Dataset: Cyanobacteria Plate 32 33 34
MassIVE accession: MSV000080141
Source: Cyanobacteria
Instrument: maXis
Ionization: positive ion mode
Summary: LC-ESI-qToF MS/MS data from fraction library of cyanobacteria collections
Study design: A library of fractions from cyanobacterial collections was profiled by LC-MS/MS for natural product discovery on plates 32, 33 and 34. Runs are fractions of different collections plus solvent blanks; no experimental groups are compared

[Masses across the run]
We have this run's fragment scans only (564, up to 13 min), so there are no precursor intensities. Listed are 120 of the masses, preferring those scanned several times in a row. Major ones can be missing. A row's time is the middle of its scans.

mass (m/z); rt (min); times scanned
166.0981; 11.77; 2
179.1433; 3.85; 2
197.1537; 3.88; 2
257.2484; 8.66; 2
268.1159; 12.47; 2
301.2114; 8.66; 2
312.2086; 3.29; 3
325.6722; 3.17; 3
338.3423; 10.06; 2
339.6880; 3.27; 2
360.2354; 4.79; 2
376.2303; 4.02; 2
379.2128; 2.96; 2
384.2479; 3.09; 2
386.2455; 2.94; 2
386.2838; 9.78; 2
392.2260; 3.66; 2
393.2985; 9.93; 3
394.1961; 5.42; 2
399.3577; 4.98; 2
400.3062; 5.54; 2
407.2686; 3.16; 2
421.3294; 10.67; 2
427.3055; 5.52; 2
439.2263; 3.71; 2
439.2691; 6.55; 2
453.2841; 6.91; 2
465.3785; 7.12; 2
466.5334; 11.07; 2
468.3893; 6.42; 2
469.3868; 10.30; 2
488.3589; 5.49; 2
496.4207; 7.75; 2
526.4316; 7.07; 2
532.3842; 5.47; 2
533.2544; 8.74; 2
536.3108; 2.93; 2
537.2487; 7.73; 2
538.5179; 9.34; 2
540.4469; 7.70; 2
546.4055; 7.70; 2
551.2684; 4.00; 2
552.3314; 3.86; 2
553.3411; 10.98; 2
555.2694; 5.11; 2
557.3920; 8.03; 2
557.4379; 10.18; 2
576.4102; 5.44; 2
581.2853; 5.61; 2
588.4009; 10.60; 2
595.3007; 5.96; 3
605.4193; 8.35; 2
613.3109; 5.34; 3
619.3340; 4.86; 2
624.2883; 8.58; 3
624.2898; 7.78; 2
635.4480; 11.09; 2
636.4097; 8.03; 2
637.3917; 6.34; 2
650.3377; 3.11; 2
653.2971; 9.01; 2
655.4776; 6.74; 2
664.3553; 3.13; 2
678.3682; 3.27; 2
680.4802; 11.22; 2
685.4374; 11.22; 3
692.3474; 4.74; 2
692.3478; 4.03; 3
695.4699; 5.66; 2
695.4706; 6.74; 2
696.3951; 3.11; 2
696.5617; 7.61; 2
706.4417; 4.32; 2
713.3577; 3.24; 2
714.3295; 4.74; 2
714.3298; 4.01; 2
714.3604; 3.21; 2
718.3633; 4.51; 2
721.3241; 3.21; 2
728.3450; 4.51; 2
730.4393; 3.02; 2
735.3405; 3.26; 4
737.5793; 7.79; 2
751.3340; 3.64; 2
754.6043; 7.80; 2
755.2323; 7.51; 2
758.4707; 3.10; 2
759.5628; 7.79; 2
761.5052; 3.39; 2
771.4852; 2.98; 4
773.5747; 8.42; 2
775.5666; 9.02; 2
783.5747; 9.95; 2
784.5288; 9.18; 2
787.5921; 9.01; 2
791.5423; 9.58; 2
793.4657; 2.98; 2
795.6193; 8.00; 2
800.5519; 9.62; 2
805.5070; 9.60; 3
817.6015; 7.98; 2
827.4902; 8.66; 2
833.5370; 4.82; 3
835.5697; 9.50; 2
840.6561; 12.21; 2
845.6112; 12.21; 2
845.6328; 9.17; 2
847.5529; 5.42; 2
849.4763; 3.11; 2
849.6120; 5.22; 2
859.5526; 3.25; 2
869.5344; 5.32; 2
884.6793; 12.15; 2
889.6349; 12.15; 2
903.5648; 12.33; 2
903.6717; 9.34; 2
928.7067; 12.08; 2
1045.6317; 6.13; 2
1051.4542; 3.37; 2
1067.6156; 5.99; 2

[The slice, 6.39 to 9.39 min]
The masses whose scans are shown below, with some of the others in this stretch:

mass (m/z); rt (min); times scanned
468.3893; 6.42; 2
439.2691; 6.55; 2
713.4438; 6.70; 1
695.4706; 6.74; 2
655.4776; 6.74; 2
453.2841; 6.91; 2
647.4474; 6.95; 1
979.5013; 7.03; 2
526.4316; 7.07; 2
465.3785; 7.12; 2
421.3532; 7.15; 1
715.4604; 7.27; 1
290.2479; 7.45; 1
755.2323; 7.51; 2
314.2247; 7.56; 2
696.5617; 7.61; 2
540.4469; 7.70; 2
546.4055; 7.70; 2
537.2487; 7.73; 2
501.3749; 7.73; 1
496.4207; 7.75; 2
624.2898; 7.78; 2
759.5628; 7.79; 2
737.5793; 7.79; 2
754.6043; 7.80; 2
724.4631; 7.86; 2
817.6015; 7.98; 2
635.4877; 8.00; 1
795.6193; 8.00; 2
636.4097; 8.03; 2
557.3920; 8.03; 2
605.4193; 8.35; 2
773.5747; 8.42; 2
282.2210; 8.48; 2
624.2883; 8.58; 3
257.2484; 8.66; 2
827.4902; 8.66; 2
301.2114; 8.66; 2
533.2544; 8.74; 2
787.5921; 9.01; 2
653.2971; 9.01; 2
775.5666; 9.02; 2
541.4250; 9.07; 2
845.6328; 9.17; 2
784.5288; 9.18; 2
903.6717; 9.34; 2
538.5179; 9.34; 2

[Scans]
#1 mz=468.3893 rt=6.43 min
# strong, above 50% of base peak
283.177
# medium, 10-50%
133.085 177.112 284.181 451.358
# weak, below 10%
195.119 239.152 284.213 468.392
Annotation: Ion C24H54NO7+, likely [M+NH4]+ of C24H50O7; structure open. (p = 0.97). Likely class: Organooxygen compounds.
Structure candidates for C24H50O7 [M+NH4]+, most likely first:
Hexaethylene glycol monododecyl ether, CCCCCCCCCCCCOCCOCCOCCOCCOCCOCCO, p=45%
CCCCCCCCCCC(C)OCCOCCOCCOCCOCCOCCO (in silico), p=4%
CCCCCCCC(CCCC)OCCOCCOCCOCCOCCOCCO, p=3%
something else, p=48%
Fragment ions:
283.177: C12H27O7+
468.392: C24H54NO7+ (precursor)

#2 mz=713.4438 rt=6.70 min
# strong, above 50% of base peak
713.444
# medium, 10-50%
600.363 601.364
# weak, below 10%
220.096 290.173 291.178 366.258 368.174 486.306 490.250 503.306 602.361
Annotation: Ion C37H62N4NaO8+, likely [M+Na]+ of C37H62N4O8; structure open. (p = 0.97). Likely class: Peptidomimetics.
Structure candidates for C37H62N4O8 [M+Na]+, most likely first:
C=CCCCC1OC(=O)C(C(C)C)N(C)C(=O)C2CCCN2C(=O)C(C(C)C)OC(=O)C(C(C)CC)N(C)C(=O)C(C(C)C)NC(=O)C1C (in silico), p=10%
something else, p=90%
Fragment ions:
220.096: C12H14NO3+
366.258: C16H36N3O6+
490.250: C23H37N3NaO7+
713.444: C37H62N4NaO8+ (precursor)

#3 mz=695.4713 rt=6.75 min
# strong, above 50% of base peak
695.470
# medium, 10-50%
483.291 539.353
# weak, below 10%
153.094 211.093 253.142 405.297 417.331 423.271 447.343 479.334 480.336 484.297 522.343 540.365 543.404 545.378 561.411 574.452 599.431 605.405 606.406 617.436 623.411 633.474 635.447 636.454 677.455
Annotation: Ranked ion formulas (unconfirmed): C37H68NaO10+ 0.13. Mass differences fit C2H4O2 to 635.447.

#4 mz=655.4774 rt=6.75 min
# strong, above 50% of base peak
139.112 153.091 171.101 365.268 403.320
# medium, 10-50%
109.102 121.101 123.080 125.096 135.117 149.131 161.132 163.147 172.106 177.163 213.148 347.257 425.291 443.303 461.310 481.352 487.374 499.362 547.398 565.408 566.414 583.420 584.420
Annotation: Tentative composition C37H67O9+. (p = 0.77).
Fragment ions:
109.102: C8H13+
121.101: C9H13+
123.080: C8H11O+
125.096: C8H13O+
135.117: C10H15+
139.112: C9H15O+
149.131: C11H17+
153.091: C9H13O2+
161.132: C12H17+
163.147: C12H19+
171.101: C9H15O3+
177.163: C13H21+
213.148: C12H21O3+
347.257: C22H35O3+
365.268: C22H37O4+
403.320: C26H43O3+
425.291: C24H41O6+
443.303: C24H43O7+
461.310: C24H45O8+
481.352: C28H49O6+
499.362: C28H51O7+
565.408: C33H57O7+ (loss of C4H10O2)
566.414: C33H58O7+•
583.420: C33H59O8+ (loss of C4H8O)

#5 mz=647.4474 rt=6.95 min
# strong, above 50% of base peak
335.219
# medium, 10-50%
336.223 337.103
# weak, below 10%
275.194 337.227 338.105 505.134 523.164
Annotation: Ion formula C36H64NaO8+; adduct and structure open. (p = 0.98)

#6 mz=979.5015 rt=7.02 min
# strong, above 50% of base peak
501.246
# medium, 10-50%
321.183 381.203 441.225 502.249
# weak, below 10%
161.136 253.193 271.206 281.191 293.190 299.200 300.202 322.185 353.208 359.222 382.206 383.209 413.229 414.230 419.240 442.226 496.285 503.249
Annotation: Ion formula C52H76NaO16+; adduct and structure open. (p = 0.96). Likely class: Prenol lipids.
Fragment ions:
353.208: C21H30NaO3+
359.222: C22H31O4+
381.203: C22H30NaO4+

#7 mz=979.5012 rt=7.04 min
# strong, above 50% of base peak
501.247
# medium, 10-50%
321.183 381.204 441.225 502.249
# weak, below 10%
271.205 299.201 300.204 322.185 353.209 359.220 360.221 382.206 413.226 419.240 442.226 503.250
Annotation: Ion formula C52H76NaO16+; adduct and structure open. (p = 0.96). Likely class: Prenol lipids.
Fragment ions:
299.201: C20H27O2+

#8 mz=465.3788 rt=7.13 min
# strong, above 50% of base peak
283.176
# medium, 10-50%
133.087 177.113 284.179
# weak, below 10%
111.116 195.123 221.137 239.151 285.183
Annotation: Ion C25H53O7+, likely [M+H]+ of C25H52O7; structure open. (p = 0.98). Likely class: Organooxygen compounds.
Structure candidates for C25H52O7 [M+H]+, most likely first:
CCCCCCCCCCCCCOCCOCCOCCOCCOCCOCCO, p=8%
CCCCCCCCC(CCCC)OCCOCCOCCOCCOCCOCCO, p=4%
CCCCCCCC(CCCCC)OCCOCCOCCOCCOCCOCCO, p=4%
CCCCCCCCCCCC(C)OCCOCCOCCOCCOCCOCCO (in silico), p=3%
something else, p=81%
Fragment ions:
111.116: C8H15+
195.123: C8H19O5+
283.176: C12H27O7+

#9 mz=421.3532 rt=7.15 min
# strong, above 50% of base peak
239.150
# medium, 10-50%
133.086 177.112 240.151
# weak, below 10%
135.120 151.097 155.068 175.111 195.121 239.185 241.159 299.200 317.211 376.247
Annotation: Ion C23H49O6+, likely [M+H]+ of C23H48O6; structure open. (p = 0.88). Likely class: Organooxygen compounds.
Structure candidates for C23H48O6 [M+H]+, most likely first:
CCCCCCCCCCCC(C)OCCOCCOCCOCCOCCO (in silico), p=8%
2-[2-[2-[2-(2-tridecoxyethoxy)ethoxy]ethoxy]ethoxy]ethanol, CCCCCCCCCCCCCOCCOCCOCCOCCOCCO, p=7%
CCCCCCCCCC(CCC)OCCOCCOCCOCCOCCO, p=4%
something else, p=81%
Fragment ions:
151.097: C6H15O4+
239.150: C10H23O6+

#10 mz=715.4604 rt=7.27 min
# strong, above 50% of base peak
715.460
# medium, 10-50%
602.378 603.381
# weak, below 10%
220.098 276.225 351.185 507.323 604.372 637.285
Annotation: Ion C37H64N4NaO8+, likely [M+Na]+ of C37H64N4O8; structure open. (p = 0.91). Likely class: Peptidomimetics.
Structure candidates for C37H64N4O8 [M+Na]+, most likely first:
CCCCCCC1OC(=O)C(C(C)C)N(C)C(=O)C2CCCN2C(=O)C(C(C)C)OC(=O)C(C(C)C)N(C)C(=O)C(C(C)C)NC(=O)C1C (in silico), p=6%
Veraguamide I, (rel)-, CCCCCC1OC(=O)C(C(C)C)N(C)C(=O)C2CCCN2C(=O)C(C(C)CC)OC(=O)C(C(C)C)N(C)C(=O)C(C(C)C)N=C(O)C1C, p=6%
CCCCCC1OC(=O)C(C(C)C)N(C)C(=O)C2CCCN2C(=O)C(C(C)C)OC(=O)C(C(C)CC)N(C)C(=O)C(C(C)C)NC(=O)C1C (in silico), p=5%
something else, p=83%

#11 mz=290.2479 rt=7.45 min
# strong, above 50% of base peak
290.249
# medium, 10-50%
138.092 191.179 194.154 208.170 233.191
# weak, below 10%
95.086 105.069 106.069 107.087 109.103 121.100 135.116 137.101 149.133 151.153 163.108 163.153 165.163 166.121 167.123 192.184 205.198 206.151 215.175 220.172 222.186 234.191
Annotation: Ion formula C19H32NO+; adduct and structure open. (p = 0.98).
Fragment ions:
95.086: C7H11+
105.069: C8H9+
121.100: C9H13+
138.092: C8H12NO+
149.133: C11H17+
165.163: C12H21+
191.179: C14H23+ (loss of C5H9NO)
194.154: C12H20NO+ (loss of C7H12)
208.170: C13H22NO+ (loss of C6H10)
222.186: C14H24NO+ (loss of C5H8)
233.191: C16H25O+ (loss of C3H7N)
290.249: C19H32NO+ (precursor)

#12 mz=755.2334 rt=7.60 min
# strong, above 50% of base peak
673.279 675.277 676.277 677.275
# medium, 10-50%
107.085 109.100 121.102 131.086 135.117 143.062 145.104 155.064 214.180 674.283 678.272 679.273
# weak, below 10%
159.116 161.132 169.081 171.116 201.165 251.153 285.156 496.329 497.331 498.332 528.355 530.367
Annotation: Mass differences fit SO3 to 675.277. Low-mass fragments fit 171.116 C13H15+, 135.117 C10H15+, 131.086 C10H11+, 121.102 C9H13+, 107.085 C8H11+.

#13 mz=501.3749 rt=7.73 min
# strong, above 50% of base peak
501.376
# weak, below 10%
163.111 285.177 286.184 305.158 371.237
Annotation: Tentatively 3,6,9,12,15,18-Hexaoxadotriacontan-1-ol, CCCCCCCCCCCCCCOCCOCCOCCOCCOCCOCCO or a related isomer (C26H54O7, [M+Na]+).

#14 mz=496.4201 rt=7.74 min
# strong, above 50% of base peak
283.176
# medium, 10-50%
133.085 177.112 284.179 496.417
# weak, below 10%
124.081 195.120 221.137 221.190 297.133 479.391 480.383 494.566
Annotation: Appears at about the same time as scan 13, and the two masses fit one molecule, C26H54O7, as [M+Na]+ there and [M+NH4]+ here. So this ion is probably C26H58NO7+.
Structure candidates for C26H54O7 [M+NH4]+, most likely first:
3,6,9,12,15,18-Hexaoxadotriacontan-1-ol, CCCCCCCCCCCCCCOCCOCCOCCOCCOCCOCCO, p=28%
CCCCCCCCCCCCC(C)OCCOCCOCCOCCOCCOCCO (in silico), p=5%
something else, p=67%
Fragment ions:
221.190: C15H25O+
283.176: C12H27O7+
479.391: C26H55O7+ (loss of NH3)
496.417: C26H58NO7+ (precursor)

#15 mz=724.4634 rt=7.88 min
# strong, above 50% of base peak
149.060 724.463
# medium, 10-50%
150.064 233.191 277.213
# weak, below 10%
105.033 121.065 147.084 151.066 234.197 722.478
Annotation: Ion C39H66NO11+, likely [M+NH4]+ of C39H62O11; structure open. (p = 0.98). Likely class: Benzene and substituted derivatives.
Structure candidates for C39H62O11 [M+NH4]+, most likely first:
CCCCCCCCc1ccc(OCCOCCOCCOCCOCCOCCOCCOCCOCCOC(=O)c2ccccc2)cc1, p=43%
CC(C)(C)CC(C)(C)c1ccc(OCCOCCOCCOCCOCCOCCOCCOCCOCCOC(=O)c2ccccc2)cc1 (in silico), p=8%
something else, p=49%
Fragment ions:
105.033: C7H5O+
121.065: C8H9O+
149.060: C9H9O2+
233.191: C16H25O+
724.463: C39H66NO11+ (precursor)

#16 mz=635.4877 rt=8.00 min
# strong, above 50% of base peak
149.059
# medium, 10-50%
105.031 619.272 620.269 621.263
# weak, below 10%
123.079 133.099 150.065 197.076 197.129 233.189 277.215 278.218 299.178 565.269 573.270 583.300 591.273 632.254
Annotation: Ranked ion formulas (unconfirmed): C36H68NaO7+ 0.12.

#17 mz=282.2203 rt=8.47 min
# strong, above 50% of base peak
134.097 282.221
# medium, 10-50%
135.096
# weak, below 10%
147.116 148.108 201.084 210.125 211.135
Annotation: Ion formula C20H28N+; adduct and structure open. (p = 1.00).
Structure candidates for C20H27N [M+H]+, most likely first:
N-phenyl-4-(2,4,4-trimethylpentan-2-yl)aniline, CC(C)(C)CC(C)(C)c1ccc(Nc2ccccc2)cc1, p=26%
something else, p=74%
Fragment ions:
134.097: C9H12N+
147.116: C11H15+
282.221: C20H28N+ (precursor)

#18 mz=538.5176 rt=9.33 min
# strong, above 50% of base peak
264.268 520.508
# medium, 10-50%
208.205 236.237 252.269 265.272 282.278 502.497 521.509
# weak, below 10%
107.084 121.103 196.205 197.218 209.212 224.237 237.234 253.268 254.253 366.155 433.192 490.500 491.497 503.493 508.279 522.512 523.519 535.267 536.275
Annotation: ceramide; Cer 18:1;O2/16:0; C34H67NO3; [M+H]+. Double-bond positions are not determined.
Fragment ions:
208.205: C14H26N+
236.237: C16H30N+
252.269: C17H34N+
264.268: C18H34N+
282.278: C18H36NO+
490.500: C33H64NO+ (loss of CH4O2)
502.497: C34H64NO+ (loss of 2 H2O)
520.508: C34H66NO2+ (loss of H2O)

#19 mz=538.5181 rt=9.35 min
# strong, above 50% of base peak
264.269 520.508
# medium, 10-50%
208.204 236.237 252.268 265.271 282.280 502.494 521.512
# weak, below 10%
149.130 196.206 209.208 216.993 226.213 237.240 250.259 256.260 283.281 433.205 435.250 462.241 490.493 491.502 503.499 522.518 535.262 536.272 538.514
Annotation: ceramide; Cer 34:1;O2; C34H67NO3; [M+H]+. Sum composition; the individual chains are not resolved.
Fragment ions:
196.206: C13H26N+
236.237: C16H30N+
252.268: C17H34N+
264.269: C18H34N+
282.280: C18H36NO+
520.508: C34H66NO2+ (loss of H2O)
538.514: C34H68NO3+ (precursor)

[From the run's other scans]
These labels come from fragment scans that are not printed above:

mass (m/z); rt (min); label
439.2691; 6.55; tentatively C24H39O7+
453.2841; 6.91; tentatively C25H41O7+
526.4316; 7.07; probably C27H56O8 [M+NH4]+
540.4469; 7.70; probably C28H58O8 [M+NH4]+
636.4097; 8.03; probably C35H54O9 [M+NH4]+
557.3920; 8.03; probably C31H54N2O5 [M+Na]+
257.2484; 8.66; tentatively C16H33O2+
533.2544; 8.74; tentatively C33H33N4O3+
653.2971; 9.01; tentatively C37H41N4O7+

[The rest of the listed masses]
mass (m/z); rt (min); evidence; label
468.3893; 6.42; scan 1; probably C24H50O7 [M+NH4]+
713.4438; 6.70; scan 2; probably C37H62N4O8 [M+Na]+
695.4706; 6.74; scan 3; unlabelled
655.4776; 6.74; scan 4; tentatively C37H67O9+
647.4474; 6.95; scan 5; C36H64NaO8+
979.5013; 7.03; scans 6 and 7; C52H76NaO16+
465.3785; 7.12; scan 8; probably C25H52O7 [M+H]+
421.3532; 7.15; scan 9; probably C23H48O6 [M+H]+
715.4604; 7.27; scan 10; probably C37H64N4O8 [M+Na]+
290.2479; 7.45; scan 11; C19H32NO+
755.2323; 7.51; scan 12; unlabelled
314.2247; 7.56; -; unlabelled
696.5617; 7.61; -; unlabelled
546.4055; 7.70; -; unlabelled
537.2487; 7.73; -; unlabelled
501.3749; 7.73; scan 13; tentatively 3,6,9,12,15,18-Hexaoxadotriacontan-1-ol or an isomer, C26H54O7 [M+Na]+, usually a lab contaminant
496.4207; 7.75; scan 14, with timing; probably [M+NH4]+ of the molecule that gives 501.3749 (tentatively 3,6,9,12,15,18-Hexaoxadotriacontan-1-ol or an isomer), usually a lab contaminant
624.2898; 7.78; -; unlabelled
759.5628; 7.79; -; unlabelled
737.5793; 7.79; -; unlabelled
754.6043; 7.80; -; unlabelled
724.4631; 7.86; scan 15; probably C39H62O11 [M+NH4]+
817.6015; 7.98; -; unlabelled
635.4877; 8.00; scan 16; unlabelled
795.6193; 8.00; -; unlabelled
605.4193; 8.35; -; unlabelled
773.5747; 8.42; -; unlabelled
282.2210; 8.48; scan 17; C20H28N+
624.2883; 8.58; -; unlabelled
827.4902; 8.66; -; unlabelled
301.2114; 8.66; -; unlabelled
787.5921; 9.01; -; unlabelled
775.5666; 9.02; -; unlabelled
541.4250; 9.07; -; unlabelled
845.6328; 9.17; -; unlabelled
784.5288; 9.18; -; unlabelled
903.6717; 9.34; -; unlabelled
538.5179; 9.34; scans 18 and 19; Cer 18:1;O2/16:0, C34H67NO3 [M+H]+

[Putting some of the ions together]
- At 7.73 min, 2 masses probably come from one molecule, tentatively 3,6,9,12,15,18-Hexaoxadotriacontan-1-ol or an isomer (C26H54O7), usually a lab contaminant: 501.3749 [M+Na]+ and 496.4207 [M+NH4]+.